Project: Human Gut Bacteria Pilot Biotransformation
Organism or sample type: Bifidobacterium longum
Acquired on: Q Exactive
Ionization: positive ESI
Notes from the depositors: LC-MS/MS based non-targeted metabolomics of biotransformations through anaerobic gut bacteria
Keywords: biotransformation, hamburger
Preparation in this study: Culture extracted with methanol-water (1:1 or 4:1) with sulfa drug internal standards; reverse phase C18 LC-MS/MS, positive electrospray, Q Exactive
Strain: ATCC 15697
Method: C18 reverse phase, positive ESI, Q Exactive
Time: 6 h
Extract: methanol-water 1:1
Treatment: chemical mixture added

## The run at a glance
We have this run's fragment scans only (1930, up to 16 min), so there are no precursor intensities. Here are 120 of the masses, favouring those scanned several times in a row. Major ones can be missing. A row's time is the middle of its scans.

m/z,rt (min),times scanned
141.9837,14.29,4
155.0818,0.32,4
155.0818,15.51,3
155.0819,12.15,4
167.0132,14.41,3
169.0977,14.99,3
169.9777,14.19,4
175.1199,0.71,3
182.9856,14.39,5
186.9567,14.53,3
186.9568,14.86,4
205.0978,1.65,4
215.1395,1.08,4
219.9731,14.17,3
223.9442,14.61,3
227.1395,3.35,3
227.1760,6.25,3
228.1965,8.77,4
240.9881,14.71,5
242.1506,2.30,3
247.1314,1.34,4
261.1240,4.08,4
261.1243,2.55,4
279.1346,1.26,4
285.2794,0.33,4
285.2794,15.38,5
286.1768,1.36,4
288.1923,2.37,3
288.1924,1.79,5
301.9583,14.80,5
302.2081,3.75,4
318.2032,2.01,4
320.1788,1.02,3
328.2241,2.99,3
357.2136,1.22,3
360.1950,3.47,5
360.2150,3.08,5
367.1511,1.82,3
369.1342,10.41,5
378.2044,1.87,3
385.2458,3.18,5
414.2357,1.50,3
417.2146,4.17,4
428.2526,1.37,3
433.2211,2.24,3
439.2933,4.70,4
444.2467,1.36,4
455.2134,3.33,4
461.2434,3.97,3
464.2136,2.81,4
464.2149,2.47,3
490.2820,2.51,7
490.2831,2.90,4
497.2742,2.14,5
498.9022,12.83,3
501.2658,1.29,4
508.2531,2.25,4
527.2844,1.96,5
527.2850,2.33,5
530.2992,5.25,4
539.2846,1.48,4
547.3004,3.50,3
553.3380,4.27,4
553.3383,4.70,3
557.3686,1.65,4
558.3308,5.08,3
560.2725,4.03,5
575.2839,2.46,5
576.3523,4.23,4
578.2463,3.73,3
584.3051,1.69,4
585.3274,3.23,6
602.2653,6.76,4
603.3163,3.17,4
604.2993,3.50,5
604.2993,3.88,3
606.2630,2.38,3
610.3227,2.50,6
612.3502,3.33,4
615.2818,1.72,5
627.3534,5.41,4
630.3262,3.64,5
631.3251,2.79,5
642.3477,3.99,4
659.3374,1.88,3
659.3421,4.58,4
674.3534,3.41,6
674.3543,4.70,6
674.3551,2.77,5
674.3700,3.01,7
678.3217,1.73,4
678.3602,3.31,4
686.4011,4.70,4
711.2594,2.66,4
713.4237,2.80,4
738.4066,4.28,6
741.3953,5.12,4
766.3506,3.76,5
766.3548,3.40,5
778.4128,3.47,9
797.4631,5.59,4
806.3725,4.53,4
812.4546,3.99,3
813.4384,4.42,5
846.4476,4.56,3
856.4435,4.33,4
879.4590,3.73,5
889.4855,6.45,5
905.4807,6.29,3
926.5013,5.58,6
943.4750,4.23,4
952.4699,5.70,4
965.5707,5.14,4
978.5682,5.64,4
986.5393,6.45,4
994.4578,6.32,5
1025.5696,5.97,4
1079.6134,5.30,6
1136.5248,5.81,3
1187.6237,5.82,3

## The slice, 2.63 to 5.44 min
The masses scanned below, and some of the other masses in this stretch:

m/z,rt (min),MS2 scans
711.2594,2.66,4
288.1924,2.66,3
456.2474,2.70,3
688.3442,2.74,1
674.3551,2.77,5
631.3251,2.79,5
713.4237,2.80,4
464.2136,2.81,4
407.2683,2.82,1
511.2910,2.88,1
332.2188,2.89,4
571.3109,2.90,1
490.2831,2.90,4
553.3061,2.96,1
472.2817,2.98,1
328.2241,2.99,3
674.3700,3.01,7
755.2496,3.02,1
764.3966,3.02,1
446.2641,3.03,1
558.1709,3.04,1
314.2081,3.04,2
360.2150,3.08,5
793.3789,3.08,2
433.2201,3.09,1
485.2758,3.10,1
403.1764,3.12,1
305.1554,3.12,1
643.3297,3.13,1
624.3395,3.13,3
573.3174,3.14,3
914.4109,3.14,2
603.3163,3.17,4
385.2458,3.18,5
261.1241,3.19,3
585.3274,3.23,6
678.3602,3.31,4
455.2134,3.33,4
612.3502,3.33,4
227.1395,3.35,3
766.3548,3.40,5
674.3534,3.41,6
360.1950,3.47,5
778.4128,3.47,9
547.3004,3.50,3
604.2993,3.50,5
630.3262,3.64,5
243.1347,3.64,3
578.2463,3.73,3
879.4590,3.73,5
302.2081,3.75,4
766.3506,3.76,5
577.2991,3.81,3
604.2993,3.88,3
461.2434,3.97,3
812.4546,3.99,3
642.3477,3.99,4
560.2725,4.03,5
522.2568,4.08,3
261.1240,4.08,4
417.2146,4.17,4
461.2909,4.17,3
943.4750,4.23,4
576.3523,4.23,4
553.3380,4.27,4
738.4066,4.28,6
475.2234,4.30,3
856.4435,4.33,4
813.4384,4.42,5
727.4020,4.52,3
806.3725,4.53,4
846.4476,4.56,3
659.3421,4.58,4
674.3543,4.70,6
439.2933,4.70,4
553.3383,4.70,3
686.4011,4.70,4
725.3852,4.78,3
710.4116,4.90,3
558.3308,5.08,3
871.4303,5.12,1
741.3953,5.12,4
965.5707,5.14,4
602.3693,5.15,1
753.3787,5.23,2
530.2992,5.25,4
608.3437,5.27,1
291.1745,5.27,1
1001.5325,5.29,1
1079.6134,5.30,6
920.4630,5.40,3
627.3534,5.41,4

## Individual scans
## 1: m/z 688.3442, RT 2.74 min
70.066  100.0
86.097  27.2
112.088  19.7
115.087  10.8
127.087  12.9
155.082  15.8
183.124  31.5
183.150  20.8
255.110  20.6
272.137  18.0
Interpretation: Small ions: 155.082 C7H11N2O2+, 127.087 C6H11N2O+, 115.087 C5H11N2O+, 112.088 C5H10N3+, 86.097 C5H12N+, 70.066 C4H8N+. Commonly read as 86.097 (leucine or isoleucine immonium), 70.066 (proline immonium), though other structures fit. No confident formula. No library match.

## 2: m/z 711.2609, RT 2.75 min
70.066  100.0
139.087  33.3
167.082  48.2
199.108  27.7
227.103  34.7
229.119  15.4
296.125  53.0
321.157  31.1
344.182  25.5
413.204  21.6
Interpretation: Small ions: 167.082 C8H11N2O2+, 139.087 C7H11N2O+, 70.066 C4H8N+. Commonly read as 70.066 (proline immonium), though other structures fit. Tentative formulas, best first: C27H43N4O18+ 0.31. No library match.

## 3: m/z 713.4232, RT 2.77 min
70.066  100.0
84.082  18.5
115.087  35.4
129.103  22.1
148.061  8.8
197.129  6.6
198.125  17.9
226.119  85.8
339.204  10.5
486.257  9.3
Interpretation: Ion C32H57N8O10+, likely [M+H]+ of C32H56N8O10; structure open. Likely class: Carboxylic acids and derivatives.
Peak assignments: 70.066 = C4H8N+; 84.082 = C5H10N+; 115.087 = C5H11N2O+; 129.103 = C6H13N2O+; 148.061 = C5H10NO4+; 197.129 = C10H17N2O2+; 198.125 = C9H16N3O2+; 226.119 = C10H16N3O3+; 486.257 = C21H36N5O8+

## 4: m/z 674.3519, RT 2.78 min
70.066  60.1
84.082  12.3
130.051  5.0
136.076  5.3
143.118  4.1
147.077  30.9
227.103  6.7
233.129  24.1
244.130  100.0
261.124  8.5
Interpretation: [M+H]+ of C32H47N7O9; a weak lead is CC(N)C(=O)NC(C(=O)N1CCCC1C(=O)NC(Cc1ccc(O)cc1)C(=O)N1CCCC1C(=O)NC(CCC(N)=O)C(=O)O)C(C)C or something close to it. Likely class: Carboxylic acids and derivatives.
Peak assignments: 70.066 = C4H8N+; 84.082 = C5H10N+; 130.051 = C5H8NO3+; 136.076 = C8H10NO+; 143.118 = C7H15N2O+; 147.077 = C5H11N2O3+; 227.103 = C10H15N2O4+; 233.129 = C13H17N2O2+; 244.130 = C10H18N3O4+; 261.124 = C14H17N2O3+

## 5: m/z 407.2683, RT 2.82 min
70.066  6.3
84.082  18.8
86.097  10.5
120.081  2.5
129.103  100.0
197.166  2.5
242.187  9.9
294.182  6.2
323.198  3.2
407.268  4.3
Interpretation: Ion C21H35N4O4+, likely [M+H]+ of C21H34N4O4; structure open. Likely class: Polypeptides.
Peak assignments: 70.066 = C4H8N+; 84.082 = C5H10N+; 86.097 = C5H12N+; 129.103 = C6H13N2O+; 242.187 = C12H24N3O2+ loss of C9H11NO2; 294.182 = C15H24N3O3+ loss of C6H11NO; 407.268 = C21H35N4O4+ (precursor)
Candidates for C21H34N4O4 [M+H]+, with the chance of each: 0.17 Lys-Leu-Phe, CC(C)CC(NC(=O)C(N)CCCCN)C(=O)NC(Cc1ccccc1)C(=O)O; 0.12 Lys-Ile-Phe, CCC(C)C(NC(=O)C(N)CCCCN)C(=O)NC(Cc1ccccc1)C(=O)O; 0.05 Leu-Lys-Phe, CC(C)CC(N)C(=O)NC(CCCCN)C(=O)NC(Cc1ccccc1)C(=O)O; 0.66 other

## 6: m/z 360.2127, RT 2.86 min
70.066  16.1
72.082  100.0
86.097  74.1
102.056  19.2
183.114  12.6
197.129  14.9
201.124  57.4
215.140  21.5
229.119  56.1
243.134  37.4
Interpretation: Ion C16H30N3O6+, likely [M+H]+ of C16H29N3O6; structure open.
Peak assignments: 70.066 = C4H8N+; 72.082 = C4H10N+; 86.097 = C5H12N+; 102.056 = C4H8NO2+; 183.114 = C9H15N2O2+ loss of C7H15NO4; 197.129 = C10H17N2O2+ loss of C6H13NO4; 201.124 = C9H17N2O3+ loss of C7H13NO3; 215.140 = C10H19N2O3+ loss of C6H11NO3; 229.119 = C10H17N2O4+ loss of C6H13NO2; 243.134 = C11H19N2O4+ loss of C5H11NO2
Candidates for C16H29N3O6 [M+H]+, with the chance of each: 0.07 Val-Glu-Ile, CCC(C)C(NC(=O)C(CCC(=O)O)NC(=O)C(N)C(C)C)C(=O)O; 0.03 Glu-Val-Ile, CCC(C)C(NC(=O)C(NC(=O)C(N)CCC(=O)O)C(C)C)C(=O)O; 0.90 other

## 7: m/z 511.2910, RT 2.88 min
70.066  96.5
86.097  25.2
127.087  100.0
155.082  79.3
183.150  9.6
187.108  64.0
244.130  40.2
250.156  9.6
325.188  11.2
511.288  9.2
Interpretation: Best ion formula, uncertain: C23H39N6O7+.
Peak assignments: 70.066 = C4H8N+; 86.097 = C5H12N+; 127.087 = C6H11N2O+; 155.082 = C7H11N2O2+; 183.150 = C10H19N2O+; 187.108 = C8H15N2O3+; 244.130 = C10H18N3O4+; 250.156 = C13H20N3O2+; 325.188 = C15H25N4O4+ loss of C8H14N2O3; 511.288 = C23H39N6O7+ (precursor)
Candidates for C23H38N6O7 [M+H]+, with the chance of each: 0.10 CC(C)CC(NC(=O)C1CCCN1C(=O)CN)C(=O)NCC(=O)N1CCCC1C(=O)NC(C)C(=O)O (in silico); 0.90 other

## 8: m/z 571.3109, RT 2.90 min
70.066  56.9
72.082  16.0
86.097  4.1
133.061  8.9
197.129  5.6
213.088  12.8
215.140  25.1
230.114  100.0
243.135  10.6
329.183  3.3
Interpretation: Small ions: 72.082 C4H10N+, 70.066 C4H8N+. Commonly read as 70.066 (proline immonium), though other structures fit. No confident formula. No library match.

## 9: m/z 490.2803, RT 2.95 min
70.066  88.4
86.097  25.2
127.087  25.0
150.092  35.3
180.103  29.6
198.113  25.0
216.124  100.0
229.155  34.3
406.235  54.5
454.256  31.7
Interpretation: Small ions: 150.092 C9H12NO+, 127.087 C6H11N2O+, 86.097 C5H12N+, 70.066 C4H8N+. Commonly read as 86.097 (leucine or isoleucine immonium), 70.066 (proline immonium), though other structures fit. No confident formula. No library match.

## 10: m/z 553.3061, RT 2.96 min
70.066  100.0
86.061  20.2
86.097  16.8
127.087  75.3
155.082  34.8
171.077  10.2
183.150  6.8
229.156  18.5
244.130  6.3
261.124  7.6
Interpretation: Best ion formula, uncertain: C30H41N4O6+. The call may need more than this one scan.
Peak assignments: 70.066 = C4H8N+; 86.061 = C4H8NO+; 86.097 = C5H12N+; 127.087 = C6H11N2O+; 155.082 = C7H11N2O2+; 171.077 = C7H11N2O3+; 183.150 = C10H19N2O+; 229.156 = C11H21N2O3+; 244.130 = C10H18N3O4+; 261.124 = C14H17N2O3+

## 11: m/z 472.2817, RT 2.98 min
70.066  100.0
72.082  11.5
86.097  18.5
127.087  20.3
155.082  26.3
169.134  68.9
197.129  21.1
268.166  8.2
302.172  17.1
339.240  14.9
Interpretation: Small ions: 169.134 C9H17N2O+, 155.082 C7H11N2O2+, 127.087 C6H11N2O+, 86.097 C5H12N+, 72.082 C4H10N+, 70.066 C4H8N+. Commonly read as 86.097 (leucine or isoleucine immonium), 70.066 (proline immonium), though other structures fit. Tentative formulas, best first: C26H38N3O5+ 0.30. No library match.

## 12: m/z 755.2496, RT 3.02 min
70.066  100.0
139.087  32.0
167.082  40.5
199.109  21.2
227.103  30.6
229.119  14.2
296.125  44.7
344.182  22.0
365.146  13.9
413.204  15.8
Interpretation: Best ion formula, uncertain: C27H44N6O17P+.
Peak assignments: 70.066 = C4H8N+; 139.087 = C7H11N2O+; 199.109 = C9H15N2O3+; 296.125 = C13H18N3O5+; 344.182 = C15H26N3O6+

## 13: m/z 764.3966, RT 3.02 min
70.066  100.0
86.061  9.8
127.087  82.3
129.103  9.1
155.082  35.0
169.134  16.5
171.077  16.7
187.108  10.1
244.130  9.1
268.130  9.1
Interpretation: Best ion formula, uncertain: C34H54N9O11+.
Peak assignments: 70.066 = C4H8N+; 86.061 = C4H8NO+; 127.087 = C6H11N2O+; 129.103 = C6H13N2O+; 155.082 = C7H11N2O2+; 169.134 = C9H17N2O+; 171.077 = C7H11N2O3+; 187.108 = C8H15N2O3+; 244.130 = C10H18N3O4+; 268.130 = C12H18N3O4+

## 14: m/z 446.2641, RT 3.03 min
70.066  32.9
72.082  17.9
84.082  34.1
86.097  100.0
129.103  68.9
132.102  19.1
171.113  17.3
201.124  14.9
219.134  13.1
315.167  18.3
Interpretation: Ion C19H36N5O7+, likely [M+H]+ of C19H35N5O7; structure open. This scan alone may not settle the call.
Peak assignments: 70.066 = C4H8N+; 72.082 = C4H10N+; 84.082 = C5H10N+; 86.097 = C5H12N+; 129.103 = C6H13N2O+; 132.102 = C6H14NO2+; 171.113 = C8H15N2O2+; 201.124 = C9H17N2O3+; 219.134 = C9H19N2O4+; 315.167 = C13H23N4O5+ loss of C6H13NO2

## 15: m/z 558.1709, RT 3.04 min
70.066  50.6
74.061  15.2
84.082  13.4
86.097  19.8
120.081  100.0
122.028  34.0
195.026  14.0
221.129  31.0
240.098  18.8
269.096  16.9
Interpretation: Ion C22H32N5O8S2+, likely [M+H]+ of C22H31N5O8S2; structure open.
Peak assignments: 70.066 = C4H8N+; 74.061 = C3H8NO+; 84.082 = C5H10N+; 86.097 = C5H12N+; 120.081 = C8H10N+; 122.028 = C3H8NO2S+; 221.129 = C12H17N2O2+; 240.098 = C10H14N3O4+
Candidates for C22H31N5O8S2 [M+H]+, with the chance of each: 0.10 CC(O)C1NC(=O)C(CO)NC(=O)C(N)CSSCC(C(=O)O)NC(=O)C(Cc2ccccc2)NC1=O (in silico); 0.90 other

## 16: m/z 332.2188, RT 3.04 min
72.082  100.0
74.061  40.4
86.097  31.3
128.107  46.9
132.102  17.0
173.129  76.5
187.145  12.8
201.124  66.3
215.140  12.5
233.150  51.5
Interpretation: Ion C15H30N3O5+, likely [M+H]+ of C15H29N3O5; structure open.
Peak assignments: 72.082 = C4H10N+; 74.061 = C3H8NO+; 86.097 = C5H12N+; 128.107 = C7H14NO+; 132.102 = C6H14NO2+; 173.129 = C8H17N2O2+ loss of C7H13NO3; 187.145 = C9H19N2O2+ loss of C6H11NO3; 201.124 = C9H17N2O3+ loss of C6H13NO2; 215.140 = C10H19N2O3+ loss of C5H11NO2; 233.150 = C10H21N2O4+ loss of C5H9NO
Candidates for C15H29N3O5 [M+H]+, with the chance of each: 0.20 Thr-Val-Leu, CC(C)CC(NC(=O)C(NC(=O)C(N)C(C)O)C(C)C)C(=O)O; 0.14 Thr-Val-Ile, CCC(C)C(NC(=O)C(NC(=O)C(N)C(C)O)C(C)C)C(=O)O; 0.66 other

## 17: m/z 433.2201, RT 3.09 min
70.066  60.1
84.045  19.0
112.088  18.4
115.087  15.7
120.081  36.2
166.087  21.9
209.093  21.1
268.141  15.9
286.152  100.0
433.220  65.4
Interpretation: Ion C20H29N6O5+, likely [M+H]+ of C20H28N6O5; structure open.
Peak assignments: 70.066 = C4H8N+; 84.045 = C4H6NO+; 112.088 = C5H10N3+; 115.087 = C5H11N2O+; 120.081 = C8H10N+; 166.087 = C9H12NO2+; 209.093 = C10H13N2O3+; 268.141 = C11H18N5O3+ loss of C9H11NO2; 286.152 = C11H20N5O4+ loss of C9H9NO; 433.220 = C20H29N6O5+ (precursor)
Candidates, with the chance of each: 0.16 N=C(N)NCCCC(NC(=O)C1CCC(=O)N1)C(=O)NC(Cc1ccccc1)C(=O)O as [M+H]+ (in silico); 0.05 Glu-Arg-Phe, NC(N)=NCCCC(NC(=O)C(N)CCC(=O)O)C(=O)NC(Cc1ccccc1)C(=O)O as [M+H-H2O]+; 0.79 other

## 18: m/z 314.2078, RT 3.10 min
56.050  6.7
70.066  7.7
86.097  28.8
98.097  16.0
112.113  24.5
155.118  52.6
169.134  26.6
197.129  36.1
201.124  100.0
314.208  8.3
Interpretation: Ion C15H28N3O4+, likely [M+H]+ of C15H27N3O4; structure open. Likely class: Carboxylic acids and derivatives.
Peak assignments: 56.050 = C3H6N+; 70.066 = C4H8N+; 86.097 = C5H12N+; 98.097 = C6H12N+; 112.113 = C7H14N+; 155.118 = C8H15N2O+ loss of C7H13NO3; 169.134 = C9H17N2O+ loss of C6H11NO3; 197.129 = C10H17N2O2+ loss of C5H11NO2; 201.124 = C9H17N2O3+ loss of C6H11NO; 314.208 = C15H28N3O4+ (precursor)

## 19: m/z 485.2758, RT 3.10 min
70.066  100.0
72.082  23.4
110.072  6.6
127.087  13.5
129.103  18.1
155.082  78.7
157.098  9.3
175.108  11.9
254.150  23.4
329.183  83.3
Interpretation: Small ions: 157.098 C7H13N2O2+, 155.082 C7H11N2O2+, 129.103 C6H13N2O+, 127.087 C6H11N2O+, 110.072 C5H8N3+, 72.082 C4H10N+, 70.066 C4H8N+. Commonly read as 70.066 (proline immonium), though other structures fit. No confident formula. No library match.

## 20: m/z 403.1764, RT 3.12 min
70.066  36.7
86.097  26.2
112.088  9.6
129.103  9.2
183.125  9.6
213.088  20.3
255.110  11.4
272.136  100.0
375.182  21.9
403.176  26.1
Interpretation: Best ion formula, uncertain: C15H27N6O5S+.
Peak assignments: 70.066 = C4H8N+; 86.097 = C5H12N+; 112.088 = C5H10N3+; 129.103 = C6H13N2O+; 183.125 = C8H15N4O+; 213.088 = C9H13N2O4+ loss of C6H14N4OS; 255.110 = C10H15N4O4+ loss of C5H12N2OS; 272.136 = C10H18N5O4+ loss of C5H9NOS; 375.182 = C14H27N6O4S+ loss of CO; 403.176 = C15H27N6O5S+ (precursor)
Candidates for C15H28N6O6S [M+H-H2O]+, with the chance of each: 0.47 Arg-Asp-Met, CSCCC(NC(=O)C(CC(=O)O)NC(=O)C(N)CCCN=C(N)N)C(=O)O; 0.53 other

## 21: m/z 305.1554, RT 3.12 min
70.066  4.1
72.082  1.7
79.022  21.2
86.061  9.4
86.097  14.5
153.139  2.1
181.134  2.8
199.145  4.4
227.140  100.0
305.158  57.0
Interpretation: Small ions: 86.097 C5H12N+, 86.061 C4H8NO+. No confident formula. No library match.

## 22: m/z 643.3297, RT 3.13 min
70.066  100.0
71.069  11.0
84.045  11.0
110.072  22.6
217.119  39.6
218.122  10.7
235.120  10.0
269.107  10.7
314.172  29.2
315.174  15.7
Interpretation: Ion formula C28H47N6O11+; adduct and structure open. Likely class: Polypeptides. This scan alone may not settle the call.
Peak assignments: 70.066 = C4H8N+; 84.045 = C4H6NO+; 110.072 = C5H8N3+; 217.119 = C9H17N2O4+; 235.120 = C11H15N4O2+; 314.172 = C14H24N3O5+

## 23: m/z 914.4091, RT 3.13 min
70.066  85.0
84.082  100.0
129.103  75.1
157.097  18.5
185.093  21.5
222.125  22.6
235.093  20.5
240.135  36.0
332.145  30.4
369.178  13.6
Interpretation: Ion C38H60N9O17+, likely [M+H]+ of C38H59N9O17; structure open.
Peak assignments: 70.066 = C4H8N+; 84.082 = C5H10N+; 129.103 = C6H13N2O+; 157.097 = C7H13N2O2+; 185.093 = C8H13N2O3+; 222.125 = C11H16N3O2+; 235.093 = C8H15N2O6+; 240.135 = C11H18N3O3+
Candidates for C38H59N9O17 [M+H]+, with the chance of each: 0.12 CC(C)C(NC(=O)C(CC(=O)O)NC(=O)C(CCC(=O)O)NC(=O)C(CCCCN)NC(=O)C1CCC(=O)N1)C(=O)N1CCCC1C(=O)NC(CO)C(=O)NC(CCC(=O)O)C(=O)O (in silico); 0.88 other

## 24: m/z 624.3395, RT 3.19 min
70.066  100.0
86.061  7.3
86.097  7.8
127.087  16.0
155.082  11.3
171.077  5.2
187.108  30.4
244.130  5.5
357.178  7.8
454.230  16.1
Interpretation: Small ions: 171.077 C7H11N2O3+, 155.082 C7H11N2O2+, 127.087 C6H11N2O+, 86.097 C5H12N+, 86.061 C4H8NO+, 70.066 C4H8N+. Commonly read as 70.066 (proline immonium), though other structures fit. No confident formula. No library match.

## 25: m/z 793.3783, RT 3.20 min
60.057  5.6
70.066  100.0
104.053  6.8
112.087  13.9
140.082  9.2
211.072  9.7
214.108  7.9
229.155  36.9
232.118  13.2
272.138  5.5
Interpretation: Best ion formula, uncertain: C32H57N8O13S+.
Peak assignments: 70.066 = C4H8N+; 104.053 = C4H10NS+; 112.087 = C5H10N3+; 140.082 = C6H10N3O+; 229.155 = C11H21N2O3+; 232.118 = C10H18NO5+

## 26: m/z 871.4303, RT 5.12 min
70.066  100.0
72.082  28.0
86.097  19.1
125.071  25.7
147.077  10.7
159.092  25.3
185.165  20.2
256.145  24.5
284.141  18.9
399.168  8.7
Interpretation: Best ion formula, uncertain: C40H59N10O12+.
Peak assignments: 70.066 = C4H8N+; 72.082 = C4H10N+; 86.097 = C5H12N+; 125.071 = C6H9N2O+; 147.077 = C5H11N2O3+; 159.092 = C10H11N2+; 185.165 = C10H21N2O+; 256.145 = C15H18N3O+; 284.141 = C16H18N3O2+

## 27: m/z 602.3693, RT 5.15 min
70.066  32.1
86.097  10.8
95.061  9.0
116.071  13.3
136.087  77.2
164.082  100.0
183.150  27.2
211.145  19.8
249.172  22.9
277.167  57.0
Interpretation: Small ions: 136.087 C7H10N3+, 116.071 C5H10NO2+, 95.061 C5H7N2+, 86.097 C5H12N+, 70.066 C4H8N+. Commonly read as 70.066 (proline immonium), though other structures fit. No confident formula. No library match.

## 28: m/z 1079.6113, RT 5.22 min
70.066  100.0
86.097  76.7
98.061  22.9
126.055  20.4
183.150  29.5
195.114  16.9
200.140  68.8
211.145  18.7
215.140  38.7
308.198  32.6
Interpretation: [M+H]+ of C49H82N12O15; a weak lead is CCC(C)C(NC(=O)C(N)CC(N)=O)C(=O)N1CCCC1C(=O)N1CCCC1C(=O)NC(CC(C)C)C(=O)NC(C(=O)NC(CCC(N)=O)C(=O)NC(C(=O)N1CCCC1C(=O)NC(C(=O)O)C(C)C)C(C)O)C(C)O or something close to it.
Peak assignments: 70.066 = C4H8N+; 86.097 = C5H12N+; 98.061 = C5H8NO+; 126.055 = C6H8NO2+; 183.150 = C10H19N2O+; 195.114 = C10H15N2O2+; 200.140 = C9H18N3O2+; 211.145 = C11H19N2O2+; 215.140 = C10H19N2O3+; 308.198 = C16H26N3O3+
Candidates for C49H82N12O15 [M+H]+, with the chance of each: 0.25 CCC(C)C(NC(=O)C(N)CC(N)=O)C(=O)N1CCCC1C(=O)N1CCCC1C(=O)NC(CC(C)C)C(=O)NC(C(=O)NC(CCC(N)=O)C(=O)NC(C(=O)N1CCCC1C(=O)NC(C(=O)O)C(C)C)C(C)O)C(C)O; 0.75 other

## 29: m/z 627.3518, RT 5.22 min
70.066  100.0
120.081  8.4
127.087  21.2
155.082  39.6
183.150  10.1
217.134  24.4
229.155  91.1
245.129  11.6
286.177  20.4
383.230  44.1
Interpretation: [M+H]+ of C32H46N6O7; probably Isoleucine, L-prolyl-phenylalanyl-prolylglycyl-prolyl-, CCC(C)C(NC(=O)C1CCCN1C(=O)CNC(=O)C1CCCN1C(=O)C(Cc1ccccc1)NC(=O)C1CCCN1)C(=O)O or a near isomer. Likely class: Polypeptides.
Peak assignments: 70.066 = C4H8N+; 120.081 = C8H10N+; 127.087 = C6H11N2O+; 155.082 = C7H11N2O2+; 183.150 = C10H19N2O+; 217.134 = C13H17N2O+; 229.155 = C11H21N2O3+; 245.129 = C14H17N2O2+; 286.177 = C13H24N3O4+; 383.230 = C18H31N4O5+

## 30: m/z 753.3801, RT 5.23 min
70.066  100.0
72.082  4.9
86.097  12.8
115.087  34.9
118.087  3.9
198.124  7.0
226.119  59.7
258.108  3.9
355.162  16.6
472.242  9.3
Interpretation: Ion C33H53N8O12+, likely [M+H]+ of C33H52N8O12; structure open. Likely class: Polypeptides.
Peak assignments: 70.066 = C4H8N+; 72.082 = C4H10N+; 86.097 = C5H12N+; 115.087 = C5H11N2O+; 198.124 = C9H16N3O2+; 226.119 = C10H16N3O3+
Candidates for C33H52N8O12 [M+H]+, with the chance of each: 0.06 CC(C)CC(NC(=O)CNC(=O)C1CCC(=O)N1)C(=O)N1CCCC1C(=O)NC(CCC(N)=O)C(=O)NC(CCC(=O)O)C(=O)NC(C(=O)O)C(C)C (in silico); 0.04 CCC(C)C(NC(=O)CNC(=O)C1CCC(=O)N1)C(=O)N1CCCC1C(=O)NC(CCC(N)=O)C(=O)NC(CCC(=O)O)C(=O)NC(C(=O)O)C(C)C (in silico); 0.90 other

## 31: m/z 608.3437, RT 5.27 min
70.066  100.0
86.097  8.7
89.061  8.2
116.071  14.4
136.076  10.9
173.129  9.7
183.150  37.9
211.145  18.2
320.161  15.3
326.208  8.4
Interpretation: Ion C28H46N7O8+, likely [M+H]+ of C28H45N7O8; structure open.
Peak assignments: 70.066 = C4H8N+; 86.097 = C5H12N+; 116.071 = C5H10NO2+; 136.076 = C8H10NO+; 173.129 = C8H17N2O2+; 183.150 = C10H19N2O+; 211.145 = C11H19N2O2+; 320.161 = C16H22N3O4+; 326.208 = C16H28N3O4+

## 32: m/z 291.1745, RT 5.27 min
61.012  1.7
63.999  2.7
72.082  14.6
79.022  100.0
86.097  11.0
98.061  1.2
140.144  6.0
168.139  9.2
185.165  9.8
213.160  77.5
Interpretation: Tentative formulas, best first: C13H27N2O3S+ 0.85. Top candidate: [M+H]+ of C13H26N2O3S. Assuming C13H27N2O3S+: assigned ions: 213.160 C11H21N2O2+, 185.165 C10H21N2O+, 168.139 C10H18NO+, 140.144 C9H18N+, 86.097 C5H12N+, 79.022 C2H7OS+, 72.082 C4H10N+. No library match.

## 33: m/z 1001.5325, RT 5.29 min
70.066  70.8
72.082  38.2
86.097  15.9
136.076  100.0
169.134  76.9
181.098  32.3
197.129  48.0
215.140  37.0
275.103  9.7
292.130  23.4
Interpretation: [M+H]+ of C47H72N10O14; probably CC(C)CC(NC(=O)C(NC(=O)C1CCCN1C(=O)C(CCC(=O)O)NC(=O)C(CCC(N)=O)NC(=O)C(N)Cc1ccc(O)cc1)C(C)C)C(=O)NCC(=O)N1CCCC1C(=O)NC(C(=O)O)C(C)C or a near isomer. Likely class: Carboxylic acids and derivatives.
Peak assignments: 70.066 = C4H8N+; 72.082 = C4H10N+; 86.097 = C5H12N+; 136.076 = C8H10NO+; 169.134 = C9H17N2O+; 181.098 = C9H13N2O2+; 197.129 = C10H17N2O2+; 215.140 = C10H19N2O3+; 275.103 = C14H15N2O4+; 292.130 = C14H18N3O4+

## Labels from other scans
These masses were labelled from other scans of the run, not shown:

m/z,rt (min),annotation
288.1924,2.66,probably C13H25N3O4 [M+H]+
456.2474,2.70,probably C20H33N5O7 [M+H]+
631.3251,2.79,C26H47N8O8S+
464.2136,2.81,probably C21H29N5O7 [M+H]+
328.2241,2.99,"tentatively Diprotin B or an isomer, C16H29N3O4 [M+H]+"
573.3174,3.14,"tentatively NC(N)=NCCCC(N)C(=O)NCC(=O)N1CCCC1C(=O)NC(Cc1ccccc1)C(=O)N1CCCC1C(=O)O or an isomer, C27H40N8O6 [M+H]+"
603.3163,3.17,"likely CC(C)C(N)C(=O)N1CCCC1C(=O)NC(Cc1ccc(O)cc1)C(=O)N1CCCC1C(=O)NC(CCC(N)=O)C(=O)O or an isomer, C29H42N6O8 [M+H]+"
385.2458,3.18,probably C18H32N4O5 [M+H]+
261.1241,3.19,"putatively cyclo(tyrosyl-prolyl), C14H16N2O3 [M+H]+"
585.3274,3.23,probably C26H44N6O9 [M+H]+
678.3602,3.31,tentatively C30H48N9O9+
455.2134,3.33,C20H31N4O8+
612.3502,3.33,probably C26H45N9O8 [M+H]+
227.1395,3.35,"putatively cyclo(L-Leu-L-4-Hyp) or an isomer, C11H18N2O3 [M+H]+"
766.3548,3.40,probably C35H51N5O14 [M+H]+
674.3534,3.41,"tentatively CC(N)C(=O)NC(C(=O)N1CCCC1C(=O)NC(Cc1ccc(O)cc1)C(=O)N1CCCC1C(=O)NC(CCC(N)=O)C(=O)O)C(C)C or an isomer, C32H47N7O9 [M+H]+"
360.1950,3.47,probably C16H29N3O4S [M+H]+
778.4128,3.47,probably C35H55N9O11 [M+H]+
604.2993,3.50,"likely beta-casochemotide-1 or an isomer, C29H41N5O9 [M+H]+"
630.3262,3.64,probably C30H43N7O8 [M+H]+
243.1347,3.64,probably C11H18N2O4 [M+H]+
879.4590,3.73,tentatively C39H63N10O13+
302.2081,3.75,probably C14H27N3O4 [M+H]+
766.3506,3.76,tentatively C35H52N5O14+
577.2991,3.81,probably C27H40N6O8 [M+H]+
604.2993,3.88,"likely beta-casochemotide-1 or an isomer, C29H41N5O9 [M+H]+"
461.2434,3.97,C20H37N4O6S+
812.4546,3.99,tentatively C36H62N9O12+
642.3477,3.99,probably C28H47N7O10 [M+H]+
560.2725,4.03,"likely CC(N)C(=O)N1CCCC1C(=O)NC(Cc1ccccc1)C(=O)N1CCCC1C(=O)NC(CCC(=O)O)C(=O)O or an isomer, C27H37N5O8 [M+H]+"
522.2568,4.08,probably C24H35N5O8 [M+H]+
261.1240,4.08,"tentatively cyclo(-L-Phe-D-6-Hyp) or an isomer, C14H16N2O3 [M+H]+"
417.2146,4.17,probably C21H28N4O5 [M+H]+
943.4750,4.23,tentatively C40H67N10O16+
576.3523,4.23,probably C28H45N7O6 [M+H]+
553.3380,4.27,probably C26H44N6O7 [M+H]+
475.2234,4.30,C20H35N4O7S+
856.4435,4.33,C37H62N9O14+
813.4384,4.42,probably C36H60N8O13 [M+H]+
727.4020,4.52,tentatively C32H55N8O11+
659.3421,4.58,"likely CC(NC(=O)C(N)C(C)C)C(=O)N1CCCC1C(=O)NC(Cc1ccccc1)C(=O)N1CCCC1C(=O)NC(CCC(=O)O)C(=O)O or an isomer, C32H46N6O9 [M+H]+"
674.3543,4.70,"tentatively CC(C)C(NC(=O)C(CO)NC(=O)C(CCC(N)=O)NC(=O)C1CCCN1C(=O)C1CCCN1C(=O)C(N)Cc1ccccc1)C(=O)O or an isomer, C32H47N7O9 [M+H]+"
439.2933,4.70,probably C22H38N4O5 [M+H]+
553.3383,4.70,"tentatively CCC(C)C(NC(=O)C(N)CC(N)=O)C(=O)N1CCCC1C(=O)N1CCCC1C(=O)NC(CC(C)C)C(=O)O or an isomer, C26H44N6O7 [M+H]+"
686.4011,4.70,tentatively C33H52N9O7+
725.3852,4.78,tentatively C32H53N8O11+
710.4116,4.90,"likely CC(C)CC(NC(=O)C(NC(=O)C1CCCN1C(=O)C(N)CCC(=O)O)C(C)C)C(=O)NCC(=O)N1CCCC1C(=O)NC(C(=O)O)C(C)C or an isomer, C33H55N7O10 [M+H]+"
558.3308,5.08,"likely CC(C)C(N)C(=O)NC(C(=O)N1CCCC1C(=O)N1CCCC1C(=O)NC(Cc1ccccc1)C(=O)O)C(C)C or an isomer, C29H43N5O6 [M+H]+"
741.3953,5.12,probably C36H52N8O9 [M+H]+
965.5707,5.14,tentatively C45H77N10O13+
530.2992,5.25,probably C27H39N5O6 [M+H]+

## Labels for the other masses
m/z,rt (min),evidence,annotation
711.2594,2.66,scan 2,unlabelled
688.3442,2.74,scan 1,unlabelled
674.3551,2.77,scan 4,"tentatively CC(N)C(=O)NC(C(=O)N1CCCC1C(=O)NC(Cc1ccc(O)cc1)C(=O)N1CCCC1C(=O)NC(CCC(N)=O)C(=O)O)C(C)C or an isomer, C32H47N7O9 [M+H]+"
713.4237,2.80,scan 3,probably C32H56N8O10 [M+H]+
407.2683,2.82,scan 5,probably C21H34N4O4 [M+H]+
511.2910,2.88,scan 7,tentatively C23H39N6O7+
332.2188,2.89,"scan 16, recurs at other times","probably C15H29N3O5 [M+H]+ (perhaps background, or a peak's tail)"
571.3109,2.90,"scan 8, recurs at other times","unlabelled (perhaps background, or a peak's tail)"
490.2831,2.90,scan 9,unlabelled
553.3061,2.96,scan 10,tentatively C30H41N4O6+
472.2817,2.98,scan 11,unlabelled
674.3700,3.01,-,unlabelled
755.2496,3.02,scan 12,tentatively C27H44N6O17P+
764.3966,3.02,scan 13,tentatively C34H54N9O11+
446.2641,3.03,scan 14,probably C19H35N5O7 [M+H]+
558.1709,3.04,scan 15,probably C22H31N5O8S2 [M+H]+
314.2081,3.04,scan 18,probably C15H27N3O4 [M+H]+
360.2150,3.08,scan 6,probably C16H29N3O6 [M+H]+
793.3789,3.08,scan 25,tentatively C32H57N8O13S+
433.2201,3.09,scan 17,probably C20H28N6O5 [M+H]+
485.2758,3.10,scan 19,unlabelled
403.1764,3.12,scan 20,tentatively C15H27N6O5S+
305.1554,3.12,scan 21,unlabelled
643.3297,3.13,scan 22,probably C28H47N6O11+
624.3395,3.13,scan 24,unlabelled
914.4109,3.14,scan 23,probably C38H59N9O17 [M+H]+
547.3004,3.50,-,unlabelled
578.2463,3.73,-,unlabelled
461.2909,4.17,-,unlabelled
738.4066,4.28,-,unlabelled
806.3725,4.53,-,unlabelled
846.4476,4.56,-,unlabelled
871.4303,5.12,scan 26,tentatively C40H59N10O12+
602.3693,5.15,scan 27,unlabelled
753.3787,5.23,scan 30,probably C33H52N8O12 [M+H]+
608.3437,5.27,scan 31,probably C28H45N7O8 [M+H]+
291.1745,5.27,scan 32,unlabelled
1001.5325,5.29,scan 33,"likely CC(C)CC(NC(=O)C(NC(=O)C1CCCN1C(=O)C(CCC(=O)O)NC(=O)C(CCC(N)=O)NC(=O)C(N)Cc1ccc(O)cc1)C(C)C)C(=O)NCC(=O)N1CCCC1C(=O)NC(C(=O)O)C(C)C or an isomer, C47H72N10O14 [M+H]+"
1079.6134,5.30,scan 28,"tentatively CCC(C)C(NC(=O)C(N)CC(N)=O)C(=O)N1CCCC1C(=O)N1CCCC1C(=O)NC(CC(C)C)C(=O)NC(C(=O)NC(CCC(N)=O)C(=O)NC(C(=O)N1CCCC1C(=O)NC(C(=O)O)C(C)C)C(C)O)C(C)O or an isomer, C49H82N12O15 [M+H]+"
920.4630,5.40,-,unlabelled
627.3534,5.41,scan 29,"likely Isoleucine, L-prolyl-phenylalanyl-prolylglycyl-prolyl- or an isomer, C32H46N6O7 [M+H]+"